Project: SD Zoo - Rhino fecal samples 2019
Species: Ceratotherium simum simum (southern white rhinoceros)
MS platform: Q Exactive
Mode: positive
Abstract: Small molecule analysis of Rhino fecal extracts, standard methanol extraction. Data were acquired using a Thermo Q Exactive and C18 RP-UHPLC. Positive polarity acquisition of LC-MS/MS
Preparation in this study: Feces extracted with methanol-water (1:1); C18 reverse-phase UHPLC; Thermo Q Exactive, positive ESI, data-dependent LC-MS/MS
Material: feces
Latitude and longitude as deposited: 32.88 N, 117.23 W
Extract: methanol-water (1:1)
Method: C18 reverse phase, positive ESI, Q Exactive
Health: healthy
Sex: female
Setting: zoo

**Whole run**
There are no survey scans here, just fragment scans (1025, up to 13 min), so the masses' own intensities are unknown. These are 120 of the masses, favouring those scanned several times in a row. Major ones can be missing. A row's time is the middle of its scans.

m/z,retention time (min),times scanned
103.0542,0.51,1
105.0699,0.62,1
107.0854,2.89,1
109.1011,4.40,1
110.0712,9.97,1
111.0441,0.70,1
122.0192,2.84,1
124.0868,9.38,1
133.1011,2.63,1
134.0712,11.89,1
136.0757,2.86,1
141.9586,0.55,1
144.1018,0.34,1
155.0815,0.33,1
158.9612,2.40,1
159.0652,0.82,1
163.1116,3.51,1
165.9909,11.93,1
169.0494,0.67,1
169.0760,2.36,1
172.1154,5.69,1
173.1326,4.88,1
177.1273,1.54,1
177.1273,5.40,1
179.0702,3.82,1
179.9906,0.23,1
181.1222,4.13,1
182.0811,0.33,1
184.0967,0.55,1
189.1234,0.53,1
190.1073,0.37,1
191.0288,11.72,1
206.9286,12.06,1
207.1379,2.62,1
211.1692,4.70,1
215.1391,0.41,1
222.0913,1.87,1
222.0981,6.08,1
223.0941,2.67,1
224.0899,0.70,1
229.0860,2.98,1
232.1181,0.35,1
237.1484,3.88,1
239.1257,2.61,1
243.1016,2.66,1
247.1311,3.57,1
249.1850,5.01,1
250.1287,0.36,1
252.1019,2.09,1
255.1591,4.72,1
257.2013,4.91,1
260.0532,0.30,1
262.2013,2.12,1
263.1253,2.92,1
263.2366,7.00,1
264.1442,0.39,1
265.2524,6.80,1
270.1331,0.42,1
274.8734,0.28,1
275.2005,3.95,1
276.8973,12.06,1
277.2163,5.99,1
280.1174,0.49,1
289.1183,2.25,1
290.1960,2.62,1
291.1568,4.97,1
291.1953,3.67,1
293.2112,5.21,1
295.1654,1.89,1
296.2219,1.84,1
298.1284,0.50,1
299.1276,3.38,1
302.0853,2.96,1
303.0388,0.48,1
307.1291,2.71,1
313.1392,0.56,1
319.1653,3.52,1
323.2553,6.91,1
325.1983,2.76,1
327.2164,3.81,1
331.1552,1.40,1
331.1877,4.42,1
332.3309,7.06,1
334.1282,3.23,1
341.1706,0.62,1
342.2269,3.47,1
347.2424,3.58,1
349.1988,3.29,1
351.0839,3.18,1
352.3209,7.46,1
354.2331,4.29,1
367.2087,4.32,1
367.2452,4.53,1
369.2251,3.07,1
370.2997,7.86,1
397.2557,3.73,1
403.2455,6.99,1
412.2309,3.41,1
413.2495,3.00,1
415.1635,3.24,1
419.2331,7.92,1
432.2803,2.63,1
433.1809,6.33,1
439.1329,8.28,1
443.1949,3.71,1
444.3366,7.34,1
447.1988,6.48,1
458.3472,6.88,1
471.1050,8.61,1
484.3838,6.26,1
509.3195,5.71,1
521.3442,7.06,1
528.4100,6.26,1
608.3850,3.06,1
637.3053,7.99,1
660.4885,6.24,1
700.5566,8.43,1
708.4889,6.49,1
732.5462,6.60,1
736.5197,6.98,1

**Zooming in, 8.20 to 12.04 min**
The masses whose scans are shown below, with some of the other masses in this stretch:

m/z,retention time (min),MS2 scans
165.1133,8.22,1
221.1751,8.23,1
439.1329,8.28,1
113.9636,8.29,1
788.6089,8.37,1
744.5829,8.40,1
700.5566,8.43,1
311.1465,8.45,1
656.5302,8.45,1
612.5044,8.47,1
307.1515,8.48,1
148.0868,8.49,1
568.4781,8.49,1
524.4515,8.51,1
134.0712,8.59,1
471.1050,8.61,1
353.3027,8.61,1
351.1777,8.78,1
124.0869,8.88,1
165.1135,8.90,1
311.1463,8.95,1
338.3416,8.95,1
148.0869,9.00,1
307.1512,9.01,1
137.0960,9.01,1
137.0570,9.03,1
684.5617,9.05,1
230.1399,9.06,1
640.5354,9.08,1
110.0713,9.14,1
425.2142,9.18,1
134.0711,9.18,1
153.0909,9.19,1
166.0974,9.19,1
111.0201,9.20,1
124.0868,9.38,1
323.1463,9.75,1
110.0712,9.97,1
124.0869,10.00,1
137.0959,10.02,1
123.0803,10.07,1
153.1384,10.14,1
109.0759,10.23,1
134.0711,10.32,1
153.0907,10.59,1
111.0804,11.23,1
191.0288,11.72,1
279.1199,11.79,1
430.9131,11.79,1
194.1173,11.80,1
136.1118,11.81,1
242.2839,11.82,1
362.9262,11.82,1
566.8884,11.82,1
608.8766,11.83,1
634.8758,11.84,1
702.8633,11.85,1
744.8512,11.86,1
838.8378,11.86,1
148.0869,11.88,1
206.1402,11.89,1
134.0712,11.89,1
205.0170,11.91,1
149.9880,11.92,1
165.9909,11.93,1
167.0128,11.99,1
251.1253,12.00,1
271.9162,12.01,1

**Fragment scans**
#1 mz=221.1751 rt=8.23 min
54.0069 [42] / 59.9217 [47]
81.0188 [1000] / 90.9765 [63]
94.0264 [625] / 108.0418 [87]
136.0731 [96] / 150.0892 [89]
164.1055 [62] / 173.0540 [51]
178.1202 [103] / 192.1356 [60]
Ranked ion formulas (unconfirmed): C11H25O4+, score 0.49.

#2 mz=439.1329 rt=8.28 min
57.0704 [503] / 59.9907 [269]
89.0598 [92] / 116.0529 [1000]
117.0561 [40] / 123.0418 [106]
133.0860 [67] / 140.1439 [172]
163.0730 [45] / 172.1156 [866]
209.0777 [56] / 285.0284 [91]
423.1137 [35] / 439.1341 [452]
Ranked ion formulas (unconfirmed): C18H28N2NaO5S2+, score 0.28. Fragments with one fitting formula: 140.1439 C9H18N+, 133.0860 C6H13O3+, 89.0598 C4H9O2+, 57.0704 C4H9+.

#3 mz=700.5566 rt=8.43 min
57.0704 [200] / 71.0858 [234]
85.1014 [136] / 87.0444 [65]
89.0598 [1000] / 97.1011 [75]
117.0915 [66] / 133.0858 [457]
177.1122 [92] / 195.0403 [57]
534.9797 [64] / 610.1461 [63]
[M+NH4]+ of C36H74O11; a weak lead is CCCCCCCCCCCCCCCCOCCOCCOCCOCCOCCOCCOCCOCCOCCOCCO or something close to it. Likely class: Organooxygen compounds.
Annotated peaks: m/z 177.1122 C8H17O4+; m/z 133.0858 C6H13O3+; m/z 117.0915 C6H13O2+; m/z 97.1011 C7H13+; m/z 89.0598 C4H9O2+; m/z 87.0444 C4H7O2+; m/z 85.1014 C6H13+; m/z 71.0858 C5H11+; m/z 57.0704 C4H9+

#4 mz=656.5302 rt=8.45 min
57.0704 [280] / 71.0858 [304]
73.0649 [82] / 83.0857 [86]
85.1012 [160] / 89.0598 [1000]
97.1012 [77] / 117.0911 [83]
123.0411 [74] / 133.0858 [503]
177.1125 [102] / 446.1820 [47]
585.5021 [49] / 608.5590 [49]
[M+NH4]+ of C34H70O10; a weak lead is CCCCCCCCCCCCCCCCOCCOCCOCCOCCOCCOCCOCCOCCOCCO or something close to it. Likely class: Organooxygen compounds.
Annotated peaks: m/z 117.0911 C6H13O2+; m/z 97.1012 C7H13+; m/z 85.1012 C6H13+; m/z 83.0857 C6H11+; m/z 73.0649 C4H9O+; m/z 71.0858 C5H11+; m/z 57.0704 C4H9+

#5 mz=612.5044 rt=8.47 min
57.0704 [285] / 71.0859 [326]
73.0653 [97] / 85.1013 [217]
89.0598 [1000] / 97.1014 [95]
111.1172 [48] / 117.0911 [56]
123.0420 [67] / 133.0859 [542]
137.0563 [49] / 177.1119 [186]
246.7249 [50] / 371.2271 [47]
[M+NH4]+ of C32H66O9; a weak lead is CCCCCCCCCCCCCCCCOCCOCCOCCOCCOCCOCCOCCOCCO or something close to it. Likely class: Organooxygen compounds.
Annotated peaks: m/z 371.2271 C16H35O9+; m/z 117.0911 C6H13O2+; m/z 111.1172 C8H15+; m/z 97.1014 C7H13+; m/z 85.1013 C6H13+; m/z 73.0653 C4H9O+; m/z 71.0859 C5H11+; m/z 57.0704 C4H9+

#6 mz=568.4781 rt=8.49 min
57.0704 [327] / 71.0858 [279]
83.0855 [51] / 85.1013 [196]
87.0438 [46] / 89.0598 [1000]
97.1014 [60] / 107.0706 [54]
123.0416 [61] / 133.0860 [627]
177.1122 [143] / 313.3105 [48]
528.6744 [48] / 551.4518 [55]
[M+NH4]+ of C30H62O8; a weak lead is CCCCCCCCCCCCCCCCOCCOCCOCCOCCOCCOCCOCCO or something close to it. Likely class: Organooxygen compounds.
Annotated peaks: m/z 551.4518 C30H63O8+ loss of NH3; m/z 107.0706 C4H11O3+; m/z 97.1014 C7H13+; m/z 87.0438 C4H7O2+; m/z 85.1013 C6H13+; m/z 83.0855 C6H11+; m/z 71.0858 C5H11+; m/z 57.0704 C4H9+

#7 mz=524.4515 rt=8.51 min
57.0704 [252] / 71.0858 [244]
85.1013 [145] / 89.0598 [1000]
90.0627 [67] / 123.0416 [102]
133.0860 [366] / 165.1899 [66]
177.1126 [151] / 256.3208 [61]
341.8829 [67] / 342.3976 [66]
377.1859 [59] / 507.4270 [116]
[M+NH4]+ of C28H58O7; a weak lead is CCCCCCCCCCCCCCCCOCCOCCOCCOCCOCCOCCO or something close to it. Likely class: Organooxygen compounds.
Annotated peaks: m/z 507.4270 C28H59O7+ loss of NH3; m/z 85.1013 C6H13+; m/z 71.0858 C5H11+; m/z 57.0704 C4H9+

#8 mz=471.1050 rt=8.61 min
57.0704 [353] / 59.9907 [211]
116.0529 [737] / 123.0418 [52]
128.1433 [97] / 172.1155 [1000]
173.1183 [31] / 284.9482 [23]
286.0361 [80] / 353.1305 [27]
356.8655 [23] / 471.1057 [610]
Likely aluminium adduct ion: AlC17H25O12Na+.

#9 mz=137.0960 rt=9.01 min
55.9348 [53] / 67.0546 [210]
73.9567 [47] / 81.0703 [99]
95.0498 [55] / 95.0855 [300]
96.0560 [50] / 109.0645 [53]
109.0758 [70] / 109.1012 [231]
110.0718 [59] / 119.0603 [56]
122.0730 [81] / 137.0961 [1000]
Ion formula C9H13O+; adduct and structure open.
Candidates for C9H12O [M+H]+, with the chance of each: 5% 4-Ethyl-2-methylphenol, CCc1ccc(O)c(C)c1; 4% 2-Ethyl-6-methylphenol, CCc1cccc(C)c1O; 4% Cc1ccc(C(C)O)cc1; 3% 2-Ethyl-4-methylphenol, CCc1cc(C)ccc1O; 84% something else
Annotated peaks: m/z 137.0961 C9H13O+ precursor; m/z 122.0730 C8H10O+•; m/z 109.1012 C8H13+ loss of CO; m/z 109.0645 C7H9O+ loss of C2H4; m/z 95.0855 C7H11+ loss of C2H2O; m/z 95.0498 C6H7O+ loss of C3H6; m/z 81.0703 C6H9+ loss of C3H4O; m/z 67.0546 C5H7+ loss of C4H6O

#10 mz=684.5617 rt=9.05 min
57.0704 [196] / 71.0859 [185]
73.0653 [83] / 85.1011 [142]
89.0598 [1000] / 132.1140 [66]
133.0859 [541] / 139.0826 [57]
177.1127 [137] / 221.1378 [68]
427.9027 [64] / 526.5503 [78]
[M+NH4]+ of C36H74O10; a weak lead is CCCCCCCCCCCCCCCCCCOCCOCCOCCOCCOCCOCCOCCOCCOCCO or something close to it. Likely class: Organooxygen compounds.
Annotated peaks: m/z 85.1011 C6H13+; m/z 73.0653 C4H9O+; m/z 71.0859 C5H11+; m/z 57.0704 C4H9+

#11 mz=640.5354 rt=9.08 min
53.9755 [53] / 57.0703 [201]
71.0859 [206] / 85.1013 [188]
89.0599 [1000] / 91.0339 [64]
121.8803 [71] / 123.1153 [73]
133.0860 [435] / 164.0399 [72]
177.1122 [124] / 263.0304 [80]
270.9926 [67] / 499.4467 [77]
[M+NH4]+ of C34H70O9; a weak lead is CCCCCCCCCCCCCCCCCCOCCOCCOCCOCCOCCOCCOCCOCCO or something close to it.
Annotated peaks: m/z 85.1013 C6H13+; m/z 71.0859 C5H11+; m/z 57.0703 C4H9+

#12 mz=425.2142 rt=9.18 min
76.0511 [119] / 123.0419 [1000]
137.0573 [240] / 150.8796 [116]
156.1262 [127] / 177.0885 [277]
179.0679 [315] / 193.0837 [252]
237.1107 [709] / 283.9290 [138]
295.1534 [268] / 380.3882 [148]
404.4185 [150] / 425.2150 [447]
Unknown.

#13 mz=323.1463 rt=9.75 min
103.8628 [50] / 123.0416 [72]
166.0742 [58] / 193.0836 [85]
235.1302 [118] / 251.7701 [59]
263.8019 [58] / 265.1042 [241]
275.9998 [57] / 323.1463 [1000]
Likely formula C15H24O6 ([M+Na]+, ion C15H24NaO6+).
Candidates for C15H24O6 [M+Na]+, with the chance of each: 6% C=CCOC1C(C2COC(C)(C)O2)OC2OC(C)(C)OC21; 6% C=CCC1(O)C(C2COC(C)(C)O2)OC2OC(C)(C)OC21; 3% C=CC1(O)C2OC(C)(C)OC2OC1(C)C1COC(C)(C)O1; 85% something else
Annotated peaks: m/z 323.1463 C15H24NaO6+ precursor; m/z 265.1042 C12H18NaO5+ loss of C3H6O; m/z 235.1302 C12H20NaO3+ loss of C3H4O3; m/z 193.0836 C9H14NaO3+; m/z 123.0416 C5H8NaO2+

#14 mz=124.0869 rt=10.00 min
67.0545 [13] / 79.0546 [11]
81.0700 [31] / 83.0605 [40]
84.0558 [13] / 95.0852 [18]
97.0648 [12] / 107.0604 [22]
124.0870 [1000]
Ion formula C6H10N3+; adduct and structure open. Likely class: Diazines.
Annotated peaks: m/z 124.0870 C6H10N3+ precursor; m/z 107.0604 C6H7N2+ loss of NH3; m/z 84.0558 C3H6N3+ loss of C3H4; m/z 83.0605 C4H7N2+ loss of C2H3N; m/z 67.0545 C5H7+ loss of CH3N3

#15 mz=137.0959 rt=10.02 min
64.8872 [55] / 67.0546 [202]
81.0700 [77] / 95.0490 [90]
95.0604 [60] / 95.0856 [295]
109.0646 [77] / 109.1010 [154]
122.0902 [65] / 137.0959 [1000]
Ion formula C9H13O+; adduct and structure open.
Candidates for C9H12O [M+H]+, with the chance of each: 5% 4-Ethyl-2-methylphenol, CCc1ccc(O)c(C)c1; 4% 2-Ethyl-6-methylphenol, CCc1cccc(C)c1O; 4% Cc1ccc(C(C)O)cc1; 3% 2-Ethyl-4-methylphenol, CCc1cc(C)ccc1O; 84% something else
Annotated peaks: m/z 137.0959 C9H13O+ precursor; m/z 109.1010 C8H13+ loss of CO; m/z 109.0646 C7H9O+ loss of C2H4; m/z 95.0856 C7H11+ loss of C2H2O; m/z 95.0490 C6H7O+ loss of C3H6; m/z 81.0700 C6H9+ loss of C3H4O; m/z 67.0546 C5H7+ loss of C4H6O

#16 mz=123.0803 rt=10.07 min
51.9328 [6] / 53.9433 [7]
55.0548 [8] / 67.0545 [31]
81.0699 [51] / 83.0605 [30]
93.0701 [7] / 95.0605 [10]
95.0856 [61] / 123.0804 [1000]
Likely formula C8H10O ([M+H]+, ion C8H11O+).
Candidates for C8H10O [M+H]+, with the chance of each: 8% 3,4-Xylenol, Cc1ccc(O)cc1C; 6% 2,6-Xylenol, Cc1cccc(C)c1O; 5% 4-Ethylphenol, CCc1ccc(O)cc1; 4% 2,4-dimethylphenol, Cc1ccc(O)c(C)c1; 4% 2,3-dimethylphenol, Cc1cccc(O)c1C; 73% something else
Annotated peaks: m/z 123.0804 C8H11O+ precursor; m/z 95.0856 C7H11+ loss of CO; m/z 93.0701 C7H9+ loss of CH2O; m/z 81.0699 C6H9+ loss of C2H2O; m/z 67.0545 C5H7+ loss of C3H4O; m/z 55.0548 C4H7+ loss of C4H4O

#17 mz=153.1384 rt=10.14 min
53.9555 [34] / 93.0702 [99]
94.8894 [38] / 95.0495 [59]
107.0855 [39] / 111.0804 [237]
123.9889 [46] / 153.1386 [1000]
Best ion formula, uncertain: C9H17N2+.

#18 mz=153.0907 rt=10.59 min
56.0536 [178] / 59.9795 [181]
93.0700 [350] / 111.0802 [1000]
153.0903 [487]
Likely formula C9H12O2 ([M+H]+, ion C9H13O2+).
Candidates for C9H12O2 [M+H]+, with the chance of each: 26% CC1C(=O)C(C)C2C=CC1O2; 74% something else
Annotated peaks: m/z 153.0903 C9H13O2+ precursor; m/z 111.0802 C7H11O+ loss of C2H2O; m/z 93.0700 C7H9+ loss of C2H4O2

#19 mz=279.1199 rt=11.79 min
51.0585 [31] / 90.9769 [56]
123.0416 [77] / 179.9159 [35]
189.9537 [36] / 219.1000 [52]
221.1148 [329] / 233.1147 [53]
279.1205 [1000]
Best ion formula, uncertain: C13H20NaO5+. A better scan would help confirm this.
Annotated peaks: m/z 279.1205 C13H20NaO5+ precursor; m/z 233.1147 C12H18NaO3+ loss of CH2O2; m/z 221.1148 C11H18NaO3+ loss of C2H2O2; m/z 219.1000 C11H16NaO3+ loss of C2H4O2; m/z 123.0416 C5H8NaO2+

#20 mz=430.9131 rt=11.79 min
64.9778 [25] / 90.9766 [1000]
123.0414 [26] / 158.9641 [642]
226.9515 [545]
Reads as salt cluster ion.

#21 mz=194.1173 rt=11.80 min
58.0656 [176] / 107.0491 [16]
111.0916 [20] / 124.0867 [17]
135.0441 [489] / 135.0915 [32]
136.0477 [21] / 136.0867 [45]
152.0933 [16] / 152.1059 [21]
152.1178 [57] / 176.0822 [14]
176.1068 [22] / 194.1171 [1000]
Ion formula C11H16NO2+; adduct and structure open. A better scan would help confirm this.
Candidates for C11H16NO2 [M]+, with the chance of each: 37% (4-carboxyphenyl)methyl-trimethylazanium, C[N+](C)(C)Cc1ccc(C(=O)O)cc1; 63% something else
Annotated peaks: m/z 194.1171 C11H16NO2+ precursor; m/z 176.1068 C11H14NO+ loss of H2O; m/z 135.0441 C8H7O2+ loss of C3H9N; m/z 58.0656 C3H8N+

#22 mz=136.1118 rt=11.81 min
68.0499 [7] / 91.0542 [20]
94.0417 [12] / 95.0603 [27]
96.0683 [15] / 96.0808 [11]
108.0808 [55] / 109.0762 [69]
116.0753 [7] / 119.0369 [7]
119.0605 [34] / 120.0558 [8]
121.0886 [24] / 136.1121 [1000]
Ion formula C9H14N+; adduct and structure open.

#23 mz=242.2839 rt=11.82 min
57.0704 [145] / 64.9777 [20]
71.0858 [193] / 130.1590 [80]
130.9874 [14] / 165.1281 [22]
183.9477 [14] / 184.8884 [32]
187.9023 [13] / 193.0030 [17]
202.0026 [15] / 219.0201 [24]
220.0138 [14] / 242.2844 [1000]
Ion formula C16H36N+; adduct and structure open. Likely class: Organonitrogen compounds. A better scan would help confirm this.
Annotated peaks: m/z 242.2844 C16H36N+ precursor; m/z 130.1590 C8H20N+; m/z 71.0858 C5H11+; m/z 57.0704 C4H9+

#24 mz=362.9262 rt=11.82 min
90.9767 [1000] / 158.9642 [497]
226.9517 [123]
Reads as salt cluster ion.

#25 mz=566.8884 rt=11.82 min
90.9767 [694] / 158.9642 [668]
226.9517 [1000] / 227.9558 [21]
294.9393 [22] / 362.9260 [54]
Reads as salt cluster ion.

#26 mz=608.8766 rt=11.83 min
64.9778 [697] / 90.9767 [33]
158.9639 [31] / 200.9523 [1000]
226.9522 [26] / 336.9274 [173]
Reads as inorganic or metal-containing ion.

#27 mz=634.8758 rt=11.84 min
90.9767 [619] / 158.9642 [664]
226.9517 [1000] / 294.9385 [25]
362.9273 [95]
Reads as salt cluster ion.

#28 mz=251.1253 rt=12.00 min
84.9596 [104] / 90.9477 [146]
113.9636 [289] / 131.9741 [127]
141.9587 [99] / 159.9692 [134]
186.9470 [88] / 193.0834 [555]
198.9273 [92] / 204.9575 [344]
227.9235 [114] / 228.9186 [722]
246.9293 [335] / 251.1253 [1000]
Ion formula C12H20NaO4+; adduct and structure open. A better scan would help confirm this. Some main peaks are unassigned, so the spectrum may be mixed.

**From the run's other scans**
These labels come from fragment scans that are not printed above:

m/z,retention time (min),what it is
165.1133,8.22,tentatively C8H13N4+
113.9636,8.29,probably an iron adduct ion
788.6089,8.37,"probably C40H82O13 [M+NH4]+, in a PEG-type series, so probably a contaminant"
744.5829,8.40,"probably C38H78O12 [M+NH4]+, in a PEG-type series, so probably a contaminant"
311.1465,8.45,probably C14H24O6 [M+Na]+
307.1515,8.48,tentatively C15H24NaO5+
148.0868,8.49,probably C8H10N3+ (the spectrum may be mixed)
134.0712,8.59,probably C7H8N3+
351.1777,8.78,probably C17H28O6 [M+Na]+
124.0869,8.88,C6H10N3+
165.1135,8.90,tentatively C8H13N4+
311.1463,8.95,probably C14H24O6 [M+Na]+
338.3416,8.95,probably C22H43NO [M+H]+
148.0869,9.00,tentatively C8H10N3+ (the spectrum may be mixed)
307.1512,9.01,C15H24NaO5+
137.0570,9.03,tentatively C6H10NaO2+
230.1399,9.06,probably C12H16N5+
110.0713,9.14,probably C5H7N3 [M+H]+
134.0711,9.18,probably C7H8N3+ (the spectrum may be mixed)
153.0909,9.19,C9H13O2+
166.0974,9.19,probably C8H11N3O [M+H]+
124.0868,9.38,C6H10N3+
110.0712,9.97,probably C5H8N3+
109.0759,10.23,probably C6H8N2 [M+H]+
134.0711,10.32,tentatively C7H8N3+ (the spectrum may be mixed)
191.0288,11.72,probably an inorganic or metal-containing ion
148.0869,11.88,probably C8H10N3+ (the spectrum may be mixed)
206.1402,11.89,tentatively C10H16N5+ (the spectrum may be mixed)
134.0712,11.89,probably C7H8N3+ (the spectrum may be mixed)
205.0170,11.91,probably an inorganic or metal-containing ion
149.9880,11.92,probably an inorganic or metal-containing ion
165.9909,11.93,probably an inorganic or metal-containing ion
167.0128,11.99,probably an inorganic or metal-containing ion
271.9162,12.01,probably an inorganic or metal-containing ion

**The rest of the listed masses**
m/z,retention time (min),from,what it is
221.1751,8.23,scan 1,unknown
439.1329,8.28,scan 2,unknown
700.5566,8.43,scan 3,"tentatively CCCCCCCCCCCCCCCCOCCOCCOCCOCCOCCOCCOCCOCCOCCOCCO or an isomer, C36H74O11 [M+NH4]+, usually a lab contaminant"
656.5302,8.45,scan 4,"tentatively CCCCCCCCCCCCCCCCOCCOCCOCCOCCOCCOCCOCCOCCOCCO or an isomer, C34H70O10 [M+NH4]+, usually a lab contaminant"
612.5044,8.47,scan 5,"tentatively CCCCCCCCCCCCCCCCOCCOCCOCCOCCOCCOCCOCCOCCO or an isomer, C32H66O9 [M+NH4]+, usually a lab contaminant"
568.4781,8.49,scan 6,"tentatively CCCCCCCCCCCCCCCCOCCOCCOCCOCCOCCOCCOCCO or an isomer, C30H62O8 [M+NH4]+, usually a lab contaminant"
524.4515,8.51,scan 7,"tentatively CCCCCCCCCCCCCCCCOCCOCCOCCOCCOCCOCCO or an isomer, C28H58O7 [M+NH4]+, usually a lab contaminant"
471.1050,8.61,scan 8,probably an aluminium adduct ion
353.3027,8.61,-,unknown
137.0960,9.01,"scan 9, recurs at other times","C9H13O+ (perhaps background, or a peak's tail)"
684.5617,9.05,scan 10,"tentatively CCCCCCCCCCCCCCCCCCOCCOCCOCCOCCOCCOCCOCCOCCOCCO or an isomer, C36H74O10 [M+NH4]+, usually a lab contaminant"
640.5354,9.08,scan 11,"tentatively CCCCCCCCCCCCCCCCCCOCCOCCOCCOCCOCCOCCOCCOCCO or an isomer, C34H70O9 [M+NH4]+, usually a lab contaminant"
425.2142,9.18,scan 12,unknown
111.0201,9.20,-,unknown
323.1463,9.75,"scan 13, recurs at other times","probably C15H24O6 [M+Na]+ (perhaps background, or a peak's tail)"
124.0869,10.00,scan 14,C6H10N3+
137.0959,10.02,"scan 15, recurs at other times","C9H13O+ (perhaps background, or a peak's tail)"
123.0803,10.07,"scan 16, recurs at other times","probably C8H10O [M+H]+ (perhaps background, or a peak's tail)"
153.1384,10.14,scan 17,tentatively C9H17N2+
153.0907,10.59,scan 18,probably C9H12O2 [M+H]+
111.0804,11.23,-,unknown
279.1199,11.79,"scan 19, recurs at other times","tentatively C13H20NaO5+ (perhaps background, or a peak's tail)"
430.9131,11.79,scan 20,probably a salt cluster ion
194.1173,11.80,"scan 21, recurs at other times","probably C11H16NO2+ (perhaps background, or a peak's tail)"
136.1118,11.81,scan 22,probably C9H14N+
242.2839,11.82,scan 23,probably C16H36N+
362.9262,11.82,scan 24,probably a salt cluster ion
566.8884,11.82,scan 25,probably a salt cluster ion
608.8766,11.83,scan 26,probably an inorganic or metal-containing ion
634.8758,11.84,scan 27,probably a salt cluster ion
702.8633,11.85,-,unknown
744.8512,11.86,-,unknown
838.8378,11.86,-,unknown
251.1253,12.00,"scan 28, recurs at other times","probably C12H20NaO4+ (the spectrum may be mixed) (perhaps background, or a peak's tail)"